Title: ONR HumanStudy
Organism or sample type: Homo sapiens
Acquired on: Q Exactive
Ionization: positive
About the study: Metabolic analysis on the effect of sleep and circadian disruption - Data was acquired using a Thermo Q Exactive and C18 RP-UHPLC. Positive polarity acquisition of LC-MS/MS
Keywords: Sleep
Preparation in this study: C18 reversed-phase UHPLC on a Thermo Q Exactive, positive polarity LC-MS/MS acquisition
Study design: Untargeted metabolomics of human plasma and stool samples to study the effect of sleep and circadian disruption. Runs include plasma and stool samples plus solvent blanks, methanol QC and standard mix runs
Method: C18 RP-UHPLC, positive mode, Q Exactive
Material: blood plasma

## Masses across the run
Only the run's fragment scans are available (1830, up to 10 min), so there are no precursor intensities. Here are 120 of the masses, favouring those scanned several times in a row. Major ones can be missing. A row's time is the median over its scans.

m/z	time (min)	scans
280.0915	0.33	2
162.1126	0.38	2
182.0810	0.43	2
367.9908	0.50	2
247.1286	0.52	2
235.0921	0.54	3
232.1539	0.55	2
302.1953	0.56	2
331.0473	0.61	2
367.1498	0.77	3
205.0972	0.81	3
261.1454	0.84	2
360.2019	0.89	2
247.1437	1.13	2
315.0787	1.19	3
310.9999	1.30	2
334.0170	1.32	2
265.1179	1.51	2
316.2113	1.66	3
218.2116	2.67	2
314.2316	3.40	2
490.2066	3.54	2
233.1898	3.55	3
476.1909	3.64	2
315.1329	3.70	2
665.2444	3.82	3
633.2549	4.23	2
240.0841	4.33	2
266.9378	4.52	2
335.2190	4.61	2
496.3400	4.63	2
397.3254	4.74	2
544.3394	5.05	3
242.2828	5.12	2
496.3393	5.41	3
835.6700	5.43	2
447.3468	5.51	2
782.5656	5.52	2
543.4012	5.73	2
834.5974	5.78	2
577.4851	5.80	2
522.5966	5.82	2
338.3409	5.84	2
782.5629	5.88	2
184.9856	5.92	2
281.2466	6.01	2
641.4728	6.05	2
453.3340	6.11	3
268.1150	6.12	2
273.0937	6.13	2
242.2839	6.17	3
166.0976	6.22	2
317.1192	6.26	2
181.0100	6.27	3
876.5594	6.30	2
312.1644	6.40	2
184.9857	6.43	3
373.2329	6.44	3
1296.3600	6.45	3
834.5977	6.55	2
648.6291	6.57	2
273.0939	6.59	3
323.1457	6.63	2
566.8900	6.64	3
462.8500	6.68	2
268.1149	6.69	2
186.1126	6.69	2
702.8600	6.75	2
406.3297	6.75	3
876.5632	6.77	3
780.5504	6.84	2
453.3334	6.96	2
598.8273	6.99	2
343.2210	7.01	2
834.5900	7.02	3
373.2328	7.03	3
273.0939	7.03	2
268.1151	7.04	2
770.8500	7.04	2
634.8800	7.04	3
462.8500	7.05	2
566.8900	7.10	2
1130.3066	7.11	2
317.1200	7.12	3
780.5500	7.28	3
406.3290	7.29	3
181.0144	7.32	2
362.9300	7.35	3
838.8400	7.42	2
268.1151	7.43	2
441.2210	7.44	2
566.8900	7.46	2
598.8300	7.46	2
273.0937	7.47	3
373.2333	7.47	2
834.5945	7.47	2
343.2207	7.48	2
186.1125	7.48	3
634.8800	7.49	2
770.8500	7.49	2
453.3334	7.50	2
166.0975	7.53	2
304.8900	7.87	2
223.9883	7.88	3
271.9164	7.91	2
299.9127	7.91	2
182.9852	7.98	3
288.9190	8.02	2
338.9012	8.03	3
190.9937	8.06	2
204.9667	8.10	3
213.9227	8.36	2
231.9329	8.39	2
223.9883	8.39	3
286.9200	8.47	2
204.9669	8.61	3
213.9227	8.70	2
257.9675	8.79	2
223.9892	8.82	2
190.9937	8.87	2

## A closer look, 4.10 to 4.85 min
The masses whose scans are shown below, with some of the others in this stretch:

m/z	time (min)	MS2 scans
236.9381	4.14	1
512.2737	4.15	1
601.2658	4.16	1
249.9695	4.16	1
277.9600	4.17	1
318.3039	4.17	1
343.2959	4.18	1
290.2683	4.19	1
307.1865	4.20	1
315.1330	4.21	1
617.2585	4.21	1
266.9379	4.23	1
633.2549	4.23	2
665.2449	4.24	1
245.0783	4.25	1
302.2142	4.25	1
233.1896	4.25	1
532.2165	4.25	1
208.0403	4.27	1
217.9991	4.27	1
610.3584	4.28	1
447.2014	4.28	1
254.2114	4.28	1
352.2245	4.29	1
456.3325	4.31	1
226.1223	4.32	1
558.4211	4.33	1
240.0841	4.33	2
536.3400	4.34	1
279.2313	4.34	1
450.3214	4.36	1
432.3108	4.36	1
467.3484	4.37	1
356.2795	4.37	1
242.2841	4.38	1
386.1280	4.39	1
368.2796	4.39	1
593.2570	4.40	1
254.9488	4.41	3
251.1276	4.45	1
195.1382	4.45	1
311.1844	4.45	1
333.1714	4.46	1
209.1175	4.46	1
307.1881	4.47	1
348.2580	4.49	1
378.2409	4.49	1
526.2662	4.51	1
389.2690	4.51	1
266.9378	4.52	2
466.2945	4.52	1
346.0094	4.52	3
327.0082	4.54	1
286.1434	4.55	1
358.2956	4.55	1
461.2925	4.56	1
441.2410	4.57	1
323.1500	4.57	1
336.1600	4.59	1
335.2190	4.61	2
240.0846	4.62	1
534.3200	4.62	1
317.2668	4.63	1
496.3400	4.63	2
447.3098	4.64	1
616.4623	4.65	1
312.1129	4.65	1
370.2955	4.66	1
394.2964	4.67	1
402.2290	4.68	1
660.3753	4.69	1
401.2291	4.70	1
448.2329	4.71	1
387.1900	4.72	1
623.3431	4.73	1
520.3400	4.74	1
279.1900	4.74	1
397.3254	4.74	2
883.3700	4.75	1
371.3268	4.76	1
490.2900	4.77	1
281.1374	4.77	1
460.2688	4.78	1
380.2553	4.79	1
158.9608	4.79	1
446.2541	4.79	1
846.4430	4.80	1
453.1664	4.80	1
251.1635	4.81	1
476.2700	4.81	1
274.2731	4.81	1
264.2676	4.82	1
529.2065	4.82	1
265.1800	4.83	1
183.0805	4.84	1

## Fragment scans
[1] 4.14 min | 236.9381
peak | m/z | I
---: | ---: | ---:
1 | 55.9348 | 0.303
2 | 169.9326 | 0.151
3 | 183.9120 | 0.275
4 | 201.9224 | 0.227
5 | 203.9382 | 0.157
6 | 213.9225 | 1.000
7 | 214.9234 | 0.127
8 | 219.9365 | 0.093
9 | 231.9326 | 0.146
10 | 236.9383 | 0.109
Likely inorganic or metal-containing ion.

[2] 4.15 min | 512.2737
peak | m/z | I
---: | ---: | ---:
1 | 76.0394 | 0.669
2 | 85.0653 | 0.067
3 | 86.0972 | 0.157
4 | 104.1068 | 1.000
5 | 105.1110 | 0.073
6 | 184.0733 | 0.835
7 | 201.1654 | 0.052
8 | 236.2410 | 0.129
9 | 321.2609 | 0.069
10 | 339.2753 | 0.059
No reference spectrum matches. No confident formula. Small ions: 104.1068 C5H14NO+, 86.0972 C5H12N+, 85.0653 C5H9O+, 76.0394 C2H6NO2+. Often a marker: 104.1068 (choline); isomers are possible.

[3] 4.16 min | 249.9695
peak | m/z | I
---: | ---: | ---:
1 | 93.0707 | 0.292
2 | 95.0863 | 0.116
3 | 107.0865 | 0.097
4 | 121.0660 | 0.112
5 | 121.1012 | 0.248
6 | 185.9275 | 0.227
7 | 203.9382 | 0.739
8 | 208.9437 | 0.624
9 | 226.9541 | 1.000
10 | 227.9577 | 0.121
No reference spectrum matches. No confident formula.

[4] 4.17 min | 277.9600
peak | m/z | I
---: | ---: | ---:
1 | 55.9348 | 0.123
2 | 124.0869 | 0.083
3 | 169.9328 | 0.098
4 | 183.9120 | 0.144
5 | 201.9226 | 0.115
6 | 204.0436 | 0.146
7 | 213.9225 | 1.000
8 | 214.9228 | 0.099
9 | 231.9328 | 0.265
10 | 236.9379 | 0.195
Likely inorganic or metal-containing ion.

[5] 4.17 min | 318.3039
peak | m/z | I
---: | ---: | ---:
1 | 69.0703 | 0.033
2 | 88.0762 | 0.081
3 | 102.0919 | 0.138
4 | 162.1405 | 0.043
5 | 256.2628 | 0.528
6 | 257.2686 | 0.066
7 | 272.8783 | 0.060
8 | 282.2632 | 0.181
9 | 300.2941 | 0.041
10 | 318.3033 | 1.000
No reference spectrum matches. No confident formula. Small ions: 102.0919 C5H12NO+, 88.0762 C4H10NO+, 69.0703 C5H9+.

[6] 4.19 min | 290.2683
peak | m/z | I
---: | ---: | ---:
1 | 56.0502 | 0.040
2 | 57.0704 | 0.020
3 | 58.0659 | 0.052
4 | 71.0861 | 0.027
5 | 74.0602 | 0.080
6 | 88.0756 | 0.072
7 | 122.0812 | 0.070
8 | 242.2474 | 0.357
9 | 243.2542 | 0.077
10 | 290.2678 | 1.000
C16H36NO3+; most likely C16H35NO3 as [M+H]+. No structure assigned. Likely class: Organonitrogen compounds.
Peak assignments: 56.0502 C3H6N+ | 57.0704 C4H9+ | 58.0659 C3H8N+ | 71.0861 C5H11+ | 74.0602 C3H8NO+ | 88.0756 C4H10NO+ | 122.0812 C4H12NO3+ | 242.2474 C15H32NO+ loss of CH4O2 | 290.2678 precursor
Structure candidates for C16H35NO3 [M+H]+, most likely first: N,N-bis(2-hydroxyethyl)dodecan-1-amine oxide, CCCCCCCCCCCC[N+]([O-])(CCO)CCO (0.49) | other (0.51)

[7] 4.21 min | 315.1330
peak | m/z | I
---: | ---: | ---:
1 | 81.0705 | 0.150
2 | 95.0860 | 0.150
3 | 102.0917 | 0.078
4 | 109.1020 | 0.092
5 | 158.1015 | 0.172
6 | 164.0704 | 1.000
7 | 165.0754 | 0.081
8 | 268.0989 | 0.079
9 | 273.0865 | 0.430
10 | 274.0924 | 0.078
C17H19N2O4+; most likely C17H18N2O4 as [M+H]+. No structure assigned. A better scan would help confirm this.
Peak assignments: 81.0705 C6H9+ | 95.0860 C7H11+ | 102.0917 C5H12NO+ | 109.1020 C8H13+ | 164.0704 C9H10NO2+ | 273.0865 C14H13N2O4+ loss of C3H6

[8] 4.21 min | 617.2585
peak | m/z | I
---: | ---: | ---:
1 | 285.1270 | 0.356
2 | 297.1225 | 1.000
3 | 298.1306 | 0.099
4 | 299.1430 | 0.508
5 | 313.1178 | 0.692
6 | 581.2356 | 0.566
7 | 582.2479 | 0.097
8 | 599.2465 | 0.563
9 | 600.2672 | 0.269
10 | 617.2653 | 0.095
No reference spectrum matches. No confident formula. Losses from the precursor: H2O to 599.2465, 2 H2O to 581.2356.

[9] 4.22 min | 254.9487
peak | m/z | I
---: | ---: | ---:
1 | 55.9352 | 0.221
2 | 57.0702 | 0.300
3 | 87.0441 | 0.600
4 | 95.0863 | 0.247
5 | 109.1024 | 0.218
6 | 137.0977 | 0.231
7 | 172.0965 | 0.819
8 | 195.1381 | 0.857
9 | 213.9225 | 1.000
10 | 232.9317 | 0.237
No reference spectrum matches. No confident formula.

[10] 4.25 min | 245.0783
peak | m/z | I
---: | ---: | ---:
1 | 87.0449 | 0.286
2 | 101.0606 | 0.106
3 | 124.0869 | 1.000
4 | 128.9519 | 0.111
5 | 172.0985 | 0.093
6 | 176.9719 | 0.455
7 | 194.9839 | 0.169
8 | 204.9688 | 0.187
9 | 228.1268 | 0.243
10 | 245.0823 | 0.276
Composition C12H14NaO4+; not identified further. This ion alone may not settle the call.

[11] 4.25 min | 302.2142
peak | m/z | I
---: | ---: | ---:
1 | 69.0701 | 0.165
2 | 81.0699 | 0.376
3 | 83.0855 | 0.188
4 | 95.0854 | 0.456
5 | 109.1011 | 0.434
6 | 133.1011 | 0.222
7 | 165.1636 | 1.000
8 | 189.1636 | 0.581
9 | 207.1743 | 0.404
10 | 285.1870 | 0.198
Tentative composition C16H32NO2S+.
Peak assignments: 69.0701 C5H9+ | 81.0699 C6H9+ | 83.0855 C6H11+ | 95.0854 C7H11+ | 109.1011 C8H13+ | 133.1011 C10H13+ | 165.1636 C12H21+ | 189.1636 C14H21+ | 207.1743 C14H23O+ | 285.1870 C16H29O2S+ loss of NH3

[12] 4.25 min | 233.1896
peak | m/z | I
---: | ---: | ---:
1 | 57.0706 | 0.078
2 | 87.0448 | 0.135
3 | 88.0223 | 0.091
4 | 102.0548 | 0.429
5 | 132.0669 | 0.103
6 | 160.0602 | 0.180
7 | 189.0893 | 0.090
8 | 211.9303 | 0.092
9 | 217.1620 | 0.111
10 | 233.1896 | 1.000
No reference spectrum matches. No confident formula. Small ions: 57.0706 C4H9+.

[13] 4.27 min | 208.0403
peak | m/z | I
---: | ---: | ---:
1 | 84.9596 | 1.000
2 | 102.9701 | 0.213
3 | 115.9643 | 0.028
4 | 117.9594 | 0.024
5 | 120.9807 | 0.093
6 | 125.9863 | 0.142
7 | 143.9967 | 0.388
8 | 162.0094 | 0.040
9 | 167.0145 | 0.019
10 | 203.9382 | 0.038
Likely calcium adduct ion: CaC7H10N3O2+.

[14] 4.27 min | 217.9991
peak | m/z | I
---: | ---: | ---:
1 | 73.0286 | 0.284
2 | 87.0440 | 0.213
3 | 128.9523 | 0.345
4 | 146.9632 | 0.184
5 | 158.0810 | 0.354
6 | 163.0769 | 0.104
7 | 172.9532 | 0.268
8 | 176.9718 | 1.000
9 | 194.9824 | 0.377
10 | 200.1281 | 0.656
Likely inorganic or metal-containing ion.

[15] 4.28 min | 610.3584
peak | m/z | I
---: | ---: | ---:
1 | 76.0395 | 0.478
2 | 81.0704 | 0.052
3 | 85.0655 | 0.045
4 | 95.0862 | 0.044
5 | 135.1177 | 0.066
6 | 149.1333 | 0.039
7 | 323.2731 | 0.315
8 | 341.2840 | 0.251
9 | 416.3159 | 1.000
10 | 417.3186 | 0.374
Tentatively CC(CCC(=O)NCC(=O)O)C1CCC2C3CCC4CC(OC5OC(C(=O)O)C(O)C(O)C5O)CCC4(C)C3CCC12C or a related isomer (C32H51NO10, [M+H]+). Likely class: Steroids and steroid derivatives.
Peak assignments: 76.0395 C2H6NO2+ | 81.0704 C6H9+ | 85.0655 C5H9O+ | 95.0862 C7H11+ | 135.1177 C10H15+ | 323.2731 C24H35+ | 341.2840 C24H37O+ | 416.3159 C26H42NO3+
Structure candidates for C32H51NO10 [M+H]+, most likely first: CC(CCC(=O)NCC(=O)O)C1CCC2C3CCC4CC(OC5OC(C(=O)O)C(O)C(O)C5O)CCC4(C)C3CCC12C (0.33) | CC(CCC(=O)NCC(=O)O)C1CCC2C3CCC4CC(OC(=O)C(O)C(O)C(O)C(O)C=O)CCC4(C)C3CCC12C (in silico) (0.04) | other (0.63)

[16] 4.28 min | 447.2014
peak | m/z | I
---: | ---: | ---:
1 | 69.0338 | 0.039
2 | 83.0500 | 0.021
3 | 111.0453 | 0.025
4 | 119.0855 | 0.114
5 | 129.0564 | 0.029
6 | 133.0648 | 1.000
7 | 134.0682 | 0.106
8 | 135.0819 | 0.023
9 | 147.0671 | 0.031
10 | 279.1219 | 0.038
C24H31O8+; most likely C24H30O8 as [M+H]+. No structure assigned. Likely class: Benzene and substituted derivatives.
Peak assignments: 119.0855 C9H11+ | 133.0648 C9H9O+

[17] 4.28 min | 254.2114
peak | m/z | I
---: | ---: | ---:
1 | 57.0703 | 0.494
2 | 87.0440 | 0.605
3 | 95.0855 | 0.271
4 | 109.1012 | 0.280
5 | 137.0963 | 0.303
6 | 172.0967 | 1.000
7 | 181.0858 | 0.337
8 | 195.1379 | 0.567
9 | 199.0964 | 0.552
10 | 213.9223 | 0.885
Composition C15H28NO2+; not identified further.

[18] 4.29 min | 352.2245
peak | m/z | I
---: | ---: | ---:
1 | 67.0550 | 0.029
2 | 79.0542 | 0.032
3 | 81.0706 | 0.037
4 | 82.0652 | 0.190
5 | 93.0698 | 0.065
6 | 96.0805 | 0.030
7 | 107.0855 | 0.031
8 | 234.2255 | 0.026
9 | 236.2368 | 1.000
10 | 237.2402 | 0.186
Composition C16H35NO5P+; not identified further.

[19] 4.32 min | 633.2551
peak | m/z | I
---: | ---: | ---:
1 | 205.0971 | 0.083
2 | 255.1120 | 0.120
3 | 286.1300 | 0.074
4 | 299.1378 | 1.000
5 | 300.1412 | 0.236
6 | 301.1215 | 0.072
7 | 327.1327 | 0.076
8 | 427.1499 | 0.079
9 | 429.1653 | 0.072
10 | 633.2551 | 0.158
Tentative composition C33H37N4O9+.
Peak assignments: 205.0971 C11H13N2O2+ | 255.1120 C15H15N2O2+ | 286.1300 C13H20NO6+ | 299.1378 C17H19N2O3+ | 301.1215 C21H17O2+ | 327.1327 C18H19N2O4+ | 427.1499 C22H23N2O7+ | 429.1653 C22H25N2O7+ | 633.2551 precursor

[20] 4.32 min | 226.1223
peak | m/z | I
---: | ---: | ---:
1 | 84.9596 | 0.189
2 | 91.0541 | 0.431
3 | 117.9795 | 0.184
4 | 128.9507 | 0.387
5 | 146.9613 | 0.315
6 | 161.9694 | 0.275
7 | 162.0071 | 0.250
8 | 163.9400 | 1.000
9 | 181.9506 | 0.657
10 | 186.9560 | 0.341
Tentative composition C15H16NO+. Much of the strong signal is not assigned to this ion.

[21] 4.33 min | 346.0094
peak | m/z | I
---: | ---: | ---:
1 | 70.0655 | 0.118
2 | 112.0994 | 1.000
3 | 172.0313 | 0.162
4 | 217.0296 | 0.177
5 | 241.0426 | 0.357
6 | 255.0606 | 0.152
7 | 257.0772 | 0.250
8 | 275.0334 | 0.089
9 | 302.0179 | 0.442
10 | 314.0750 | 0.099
Likely iron adduct ion: FeC10H14N2O8+. A better scan would help confirm this.

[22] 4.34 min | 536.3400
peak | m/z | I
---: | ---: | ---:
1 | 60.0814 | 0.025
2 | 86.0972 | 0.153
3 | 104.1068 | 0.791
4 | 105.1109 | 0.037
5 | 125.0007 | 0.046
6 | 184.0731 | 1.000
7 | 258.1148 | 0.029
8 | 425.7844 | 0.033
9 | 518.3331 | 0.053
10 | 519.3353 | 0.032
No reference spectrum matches. Formula candidates: C30H50NO5S+ 0.66. If C30H50NO5S+: peaks explained: 518.3331 C30H48NO4S+, 104.1068 C5H14NO+, 86.0972 C5H12N+.

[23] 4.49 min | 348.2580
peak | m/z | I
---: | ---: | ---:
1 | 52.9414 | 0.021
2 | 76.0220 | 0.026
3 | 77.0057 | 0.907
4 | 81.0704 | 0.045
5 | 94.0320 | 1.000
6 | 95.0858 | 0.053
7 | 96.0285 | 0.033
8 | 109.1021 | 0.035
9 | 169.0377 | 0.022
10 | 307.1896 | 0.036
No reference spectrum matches. Formula candidates: C18H38NO3S+ 0.17. Small ions: 95.0858 C7H11+.

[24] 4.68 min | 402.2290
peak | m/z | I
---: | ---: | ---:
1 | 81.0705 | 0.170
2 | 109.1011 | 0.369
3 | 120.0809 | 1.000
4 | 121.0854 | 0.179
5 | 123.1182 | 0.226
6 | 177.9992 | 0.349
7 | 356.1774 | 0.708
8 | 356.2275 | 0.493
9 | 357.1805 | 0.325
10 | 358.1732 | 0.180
Tentative composition C23H32NO5+. A better scan would help confirm this.

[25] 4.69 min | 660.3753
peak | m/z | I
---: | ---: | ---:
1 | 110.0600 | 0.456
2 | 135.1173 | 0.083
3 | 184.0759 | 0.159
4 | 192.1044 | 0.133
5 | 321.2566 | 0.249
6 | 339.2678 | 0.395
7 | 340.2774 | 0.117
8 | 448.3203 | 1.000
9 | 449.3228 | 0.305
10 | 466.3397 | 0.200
Tentative composition C36H54NO10+. Likely class: Steroids and steroid derivatives.
Peak assignments: 110.0600 C6H8NO+ | 135.1173 C10H15+ | 184.0759 C12H10NO+ | 321.2566 C24H33+ | 339.2678 C24H35O+ | 340.2774 C24H36O+• | 448.3203 C30H42NO2+

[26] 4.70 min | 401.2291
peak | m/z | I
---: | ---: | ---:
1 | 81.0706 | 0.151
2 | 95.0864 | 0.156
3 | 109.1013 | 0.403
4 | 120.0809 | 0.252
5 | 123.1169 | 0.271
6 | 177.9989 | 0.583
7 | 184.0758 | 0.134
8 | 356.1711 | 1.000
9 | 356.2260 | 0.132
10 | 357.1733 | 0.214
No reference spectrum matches. No confident formula. Losses from the precursor: C2H7N to 356.1711. Small ions: 123.1169 C9H15+, 120.0809 C8H10N+, 109.1013 C8H13+, 95.0864 C7H11+, 81.0706 C6H9+. Often a marker: 120.0809 (phenylalanine immonium); isomers are possible.

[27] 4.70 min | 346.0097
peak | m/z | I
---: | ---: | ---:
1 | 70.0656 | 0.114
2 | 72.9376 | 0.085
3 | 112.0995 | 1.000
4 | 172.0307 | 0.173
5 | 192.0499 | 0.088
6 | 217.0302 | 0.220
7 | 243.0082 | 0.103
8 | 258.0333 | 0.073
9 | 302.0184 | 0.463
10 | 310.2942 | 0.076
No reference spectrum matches. No confident formula. Losses from the precursor: CO2 to 302.0184. Small ions: 70.0656 C4H8N+.

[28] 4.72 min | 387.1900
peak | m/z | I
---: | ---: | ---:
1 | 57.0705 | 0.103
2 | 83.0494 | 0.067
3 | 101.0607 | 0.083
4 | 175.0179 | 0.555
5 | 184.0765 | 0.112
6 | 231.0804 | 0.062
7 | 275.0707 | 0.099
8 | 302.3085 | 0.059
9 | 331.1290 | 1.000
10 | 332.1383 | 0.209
Tentative composition C19H32O6P+.
Peak assignments: 57.0705 C4H9+ | 83.0494 C5H7O+ | 101.0607 C5H9O2+ | 331.1290 C15H24O6P+ loss of C4H8 | 332.1383 C15H25O6P+•
Structure candidates for C19H31O6P [M+H]+, most likely first: CC(C)(C)c1ccc(OP2(=O)OCC(CO)(CO)CO2)c(C(C)(C)C)c1 (in silico) (0.18) | other (0.82)

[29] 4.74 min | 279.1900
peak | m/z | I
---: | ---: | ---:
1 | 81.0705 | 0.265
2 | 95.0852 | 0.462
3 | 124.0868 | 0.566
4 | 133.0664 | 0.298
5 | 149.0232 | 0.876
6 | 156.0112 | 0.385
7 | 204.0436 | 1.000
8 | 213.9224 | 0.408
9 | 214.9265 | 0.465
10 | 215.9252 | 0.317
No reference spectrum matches. No confident formula. Small ions: 95.0852 C7H11+, 81.0705 C6H9+.

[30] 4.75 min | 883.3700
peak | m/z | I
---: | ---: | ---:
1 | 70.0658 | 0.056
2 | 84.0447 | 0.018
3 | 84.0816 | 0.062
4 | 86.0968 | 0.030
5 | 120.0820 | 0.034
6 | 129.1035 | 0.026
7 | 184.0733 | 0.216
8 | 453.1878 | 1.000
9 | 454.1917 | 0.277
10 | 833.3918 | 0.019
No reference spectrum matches. No confident formula. Small ions: 84.0816 C5H10N+, 70.0658 C4H8N+.

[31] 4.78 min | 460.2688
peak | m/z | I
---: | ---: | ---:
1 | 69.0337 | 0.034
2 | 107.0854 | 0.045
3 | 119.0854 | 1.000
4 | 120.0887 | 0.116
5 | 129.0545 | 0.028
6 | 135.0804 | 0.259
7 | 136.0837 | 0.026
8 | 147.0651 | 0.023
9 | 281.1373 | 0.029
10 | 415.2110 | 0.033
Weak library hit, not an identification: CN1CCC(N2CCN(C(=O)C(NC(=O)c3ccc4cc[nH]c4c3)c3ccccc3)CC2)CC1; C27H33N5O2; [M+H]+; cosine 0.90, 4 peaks. No confident formula. Small ions: 119.0854 C9H11+.

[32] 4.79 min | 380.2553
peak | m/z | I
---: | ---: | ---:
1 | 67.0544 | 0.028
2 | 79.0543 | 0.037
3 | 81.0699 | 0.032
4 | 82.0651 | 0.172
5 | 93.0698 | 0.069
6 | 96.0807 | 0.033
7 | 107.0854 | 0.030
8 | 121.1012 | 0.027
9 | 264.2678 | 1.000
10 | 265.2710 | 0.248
Likely the lipid SPBP 18:1;O2 (C18H38NO5P, [M+H]+).

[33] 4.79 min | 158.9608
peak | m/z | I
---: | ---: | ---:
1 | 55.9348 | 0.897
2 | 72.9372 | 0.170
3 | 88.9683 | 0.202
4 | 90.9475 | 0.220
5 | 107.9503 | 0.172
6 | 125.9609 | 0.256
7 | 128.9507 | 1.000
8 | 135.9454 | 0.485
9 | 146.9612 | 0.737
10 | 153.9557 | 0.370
Likely inorganic or metal-containing ion.

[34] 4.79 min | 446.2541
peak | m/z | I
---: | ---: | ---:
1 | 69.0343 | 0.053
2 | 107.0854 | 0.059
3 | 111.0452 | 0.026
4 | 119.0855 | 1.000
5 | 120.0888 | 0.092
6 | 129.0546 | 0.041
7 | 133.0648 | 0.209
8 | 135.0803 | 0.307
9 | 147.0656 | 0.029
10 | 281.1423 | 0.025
C25H36NO6+; most likely C25H32O6 as [M+NH4]+. No structure assigned.
Peak assignments: 69.0343 C4H5O+ | 107.0854 C8H11+ | 119.0855 C9H11+ | 129.0546 C6H9O3+ | 133.0648 C9H9O+ | 135.0803 C9H11O+
Structure candidates for C25H32O6 [M+NH4]+, most likely first: Cc1ccc(C2OC(C(O)CO)C3OC(c4ccc(C)c(C)c4)OC(C)C3O2)cc1C (0.13) | Cc1ccc(C2OC3COC(c4ccc(C(C)C)cc4)OC3C(C(O)CO)O2)cc1C (0.09) | Cc1ccc(C2OCC3OC(c4ccc(C(C)C)cc4)OC(C(O)CO)C3O2)cc1C (0.05) | other (0.73)

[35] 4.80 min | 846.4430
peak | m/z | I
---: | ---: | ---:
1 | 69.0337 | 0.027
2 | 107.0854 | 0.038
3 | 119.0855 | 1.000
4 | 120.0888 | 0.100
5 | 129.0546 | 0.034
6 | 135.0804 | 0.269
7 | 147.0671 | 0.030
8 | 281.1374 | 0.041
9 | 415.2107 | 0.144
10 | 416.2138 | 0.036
Tentative composition C48H64NO12+. This ion alone may not settle the call.
Peak assignments: 119.0855 C9H11+ | 135.0804 C9H11O+ | 281.1374 C15H21O5+ | 415.2107 C24H31O6+

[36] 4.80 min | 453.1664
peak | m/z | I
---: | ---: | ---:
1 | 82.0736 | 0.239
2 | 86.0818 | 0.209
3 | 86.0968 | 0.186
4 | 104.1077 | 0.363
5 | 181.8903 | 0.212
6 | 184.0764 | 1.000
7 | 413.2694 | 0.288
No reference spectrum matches. No confident formula. Small ions: 104.1077 C5H14NO+, 86.0968 C5H12N+. Often a marker: 104.1077 (choline), 86.0968 (leucine or isoleucine immonium); isomers are possible.

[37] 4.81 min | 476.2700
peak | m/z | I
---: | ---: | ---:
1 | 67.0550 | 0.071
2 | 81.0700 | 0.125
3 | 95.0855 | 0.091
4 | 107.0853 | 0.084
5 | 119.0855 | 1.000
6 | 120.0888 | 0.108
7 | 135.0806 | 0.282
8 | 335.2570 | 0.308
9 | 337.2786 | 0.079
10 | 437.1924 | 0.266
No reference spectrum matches. No confident formula. Small ions: 119.0855 C9H11+, 107.0853 C8H11+, 95.0855 C7H11+, 81.0700 C6H9+, 67.0550 C5H7+.

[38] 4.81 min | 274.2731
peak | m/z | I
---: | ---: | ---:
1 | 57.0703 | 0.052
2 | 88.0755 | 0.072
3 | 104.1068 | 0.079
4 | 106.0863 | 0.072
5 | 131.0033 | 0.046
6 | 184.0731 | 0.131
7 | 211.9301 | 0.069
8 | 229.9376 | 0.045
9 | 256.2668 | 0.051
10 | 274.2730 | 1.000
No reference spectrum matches. No confident formula. Small ions: 106.0863 C4H12NO2+, 104.1068 C5H14NO+, 88.0755 C4H10NO+, 57.0703 C4H9+. Often a marker: 104.1068 (choline); isomers are possible.

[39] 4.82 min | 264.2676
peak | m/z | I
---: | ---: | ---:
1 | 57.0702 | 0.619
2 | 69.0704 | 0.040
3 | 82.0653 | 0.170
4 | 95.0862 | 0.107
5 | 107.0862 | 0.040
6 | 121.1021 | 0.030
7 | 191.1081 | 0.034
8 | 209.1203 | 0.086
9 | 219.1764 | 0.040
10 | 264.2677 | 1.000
Composition C18H34N+; not identified further. A better scan would help confirm this.
Peak assignments: 57.0702 C4H9+ | 69.0704 C5H9+ | 82.0653 C5H8N+ | 95.0862 C7H11+ | 107.0862 C8H11+ | 121.1021 C9H13+ | 264.2677 precursor

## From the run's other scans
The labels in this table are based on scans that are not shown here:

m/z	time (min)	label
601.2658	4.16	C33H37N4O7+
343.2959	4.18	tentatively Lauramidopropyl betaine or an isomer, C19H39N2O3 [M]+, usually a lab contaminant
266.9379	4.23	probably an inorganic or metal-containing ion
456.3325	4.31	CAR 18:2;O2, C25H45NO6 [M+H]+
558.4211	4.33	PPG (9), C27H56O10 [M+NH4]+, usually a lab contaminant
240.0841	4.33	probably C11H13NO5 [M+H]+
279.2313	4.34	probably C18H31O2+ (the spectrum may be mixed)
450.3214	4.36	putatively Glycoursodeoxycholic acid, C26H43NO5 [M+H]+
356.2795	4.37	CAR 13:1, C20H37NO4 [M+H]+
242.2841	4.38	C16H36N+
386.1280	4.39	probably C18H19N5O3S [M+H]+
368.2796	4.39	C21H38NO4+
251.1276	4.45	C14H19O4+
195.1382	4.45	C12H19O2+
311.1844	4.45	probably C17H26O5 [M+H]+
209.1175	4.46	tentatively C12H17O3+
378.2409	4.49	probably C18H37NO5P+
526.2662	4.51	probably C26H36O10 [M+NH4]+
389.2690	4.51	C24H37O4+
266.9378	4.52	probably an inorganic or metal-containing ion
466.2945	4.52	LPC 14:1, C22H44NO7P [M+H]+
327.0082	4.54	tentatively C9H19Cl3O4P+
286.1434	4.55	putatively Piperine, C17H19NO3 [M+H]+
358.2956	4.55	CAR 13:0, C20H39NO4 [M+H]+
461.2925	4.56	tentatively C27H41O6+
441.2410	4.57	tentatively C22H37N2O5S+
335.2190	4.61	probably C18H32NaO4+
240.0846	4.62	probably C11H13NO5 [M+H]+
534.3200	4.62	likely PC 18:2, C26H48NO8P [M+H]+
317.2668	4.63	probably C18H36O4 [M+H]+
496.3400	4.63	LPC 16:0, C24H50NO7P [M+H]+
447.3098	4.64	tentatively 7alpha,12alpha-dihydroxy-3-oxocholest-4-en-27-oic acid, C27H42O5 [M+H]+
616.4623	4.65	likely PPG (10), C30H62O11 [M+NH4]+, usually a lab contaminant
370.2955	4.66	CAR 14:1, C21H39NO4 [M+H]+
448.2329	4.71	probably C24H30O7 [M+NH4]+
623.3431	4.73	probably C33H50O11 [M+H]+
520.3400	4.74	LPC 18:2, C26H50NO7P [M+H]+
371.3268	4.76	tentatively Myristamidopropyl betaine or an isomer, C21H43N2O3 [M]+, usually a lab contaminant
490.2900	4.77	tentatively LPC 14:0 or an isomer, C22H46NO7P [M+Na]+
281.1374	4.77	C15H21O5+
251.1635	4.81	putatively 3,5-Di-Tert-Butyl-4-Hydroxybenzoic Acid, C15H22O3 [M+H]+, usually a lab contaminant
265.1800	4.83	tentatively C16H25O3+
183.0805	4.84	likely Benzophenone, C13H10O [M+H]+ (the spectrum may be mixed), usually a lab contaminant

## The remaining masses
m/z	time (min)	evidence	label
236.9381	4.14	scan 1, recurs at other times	probably an inorganic or metal-containing ion (perhaps background, or a peak's tail)
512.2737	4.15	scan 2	unknown
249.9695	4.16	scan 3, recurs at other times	unknown (perhaps background, or a peak's tail)
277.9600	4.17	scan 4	probably an inorganic or metal-containing ion
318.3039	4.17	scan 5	unknown
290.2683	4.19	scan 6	probably C16H35NO3 [M+H]+
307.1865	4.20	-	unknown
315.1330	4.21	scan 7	probably C17H18N2O4 [M+H]+
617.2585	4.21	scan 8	unknown
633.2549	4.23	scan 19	tentatively C33H37N4O9+
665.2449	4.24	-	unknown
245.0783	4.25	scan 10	probably C12H14NaO4+
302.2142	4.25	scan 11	tentatively C16H32NO2S+
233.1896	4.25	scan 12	unknown
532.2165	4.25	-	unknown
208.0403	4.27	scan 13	probably a calcium adduct ion
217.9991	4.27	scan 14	probably an inorganic or metal-containing ion
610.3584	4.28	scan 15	tentatively CC(CCC(=O)NCC(=O)O)C1CCC2C3CCC4CC(OC5OC(C(=O)O)C(O)C(O)C5O)CCC4(C)C3CCC12C or an isomer, C32H51NO10 [M+H]+
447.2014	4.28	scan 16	probably C24H30O8 [M+H]+
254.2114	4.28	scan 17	probably C15H28NO2+
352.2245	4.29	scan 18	probably C16H35NO5P+
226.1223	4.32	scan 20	tentatively C15H16NO+ (the spectrum may be mixed)
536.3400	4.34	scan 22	unknown
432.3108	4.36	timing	probably [M+H-H2O]+ of the molecule that gives 450.3214 (putatively Glycoursodeoxycholic acid)
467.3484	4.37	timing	probably [M+NH4]+ of the molecule that gives 450.3214 (putatively Glycoursodeoxycholic acid)
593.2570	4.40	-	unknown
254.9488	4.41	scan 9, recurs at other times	unknown (perhaps background, or a peak's tail)
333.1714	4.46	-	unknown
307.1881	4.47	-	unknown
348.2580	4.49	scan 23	unknown
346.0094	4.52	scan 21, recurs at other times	probably an iron adduct ion (perhaps background, or a peak's tail)
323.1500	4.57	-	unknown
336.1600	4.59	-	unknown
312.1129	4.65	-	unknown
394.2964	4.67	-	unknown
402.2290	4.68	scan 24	tentatively C23H32NO5+
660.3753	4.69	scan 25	tentatively C36H54NO10+
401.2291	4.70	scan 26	unknown
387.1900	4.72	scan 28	tentatively C19H32O6P+
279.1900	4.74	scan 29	unknown
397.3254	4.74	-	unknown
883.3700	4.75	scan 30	unknown
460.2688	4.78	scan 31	unknown
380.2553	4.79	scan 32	likely SPBP 18:1;O2, C18H38NO5P [M+H]+
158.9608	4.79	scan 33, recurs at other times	probably an inorganic or metal-containing ion (perhaps background, or a peak's tail)
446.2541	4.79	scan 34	probably C25H32O6 [M+NH4]+
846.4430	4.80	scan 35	tentatively C48H64NO12+
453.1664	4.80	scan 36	unknown
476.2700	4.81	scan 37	unknown
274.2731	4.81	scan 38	unknown
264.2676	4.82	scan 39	probably C18H34N+
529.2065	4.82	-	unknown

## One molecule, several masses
- At 4.36 min, 3 masses probably come from one molecule, putatively Glycoursodeoxycholic acid (C26H43NO5): 450.3214 [M+H]+, 467.3484 [M+NH4]+ and 432.3108 [M+H-H2O]+.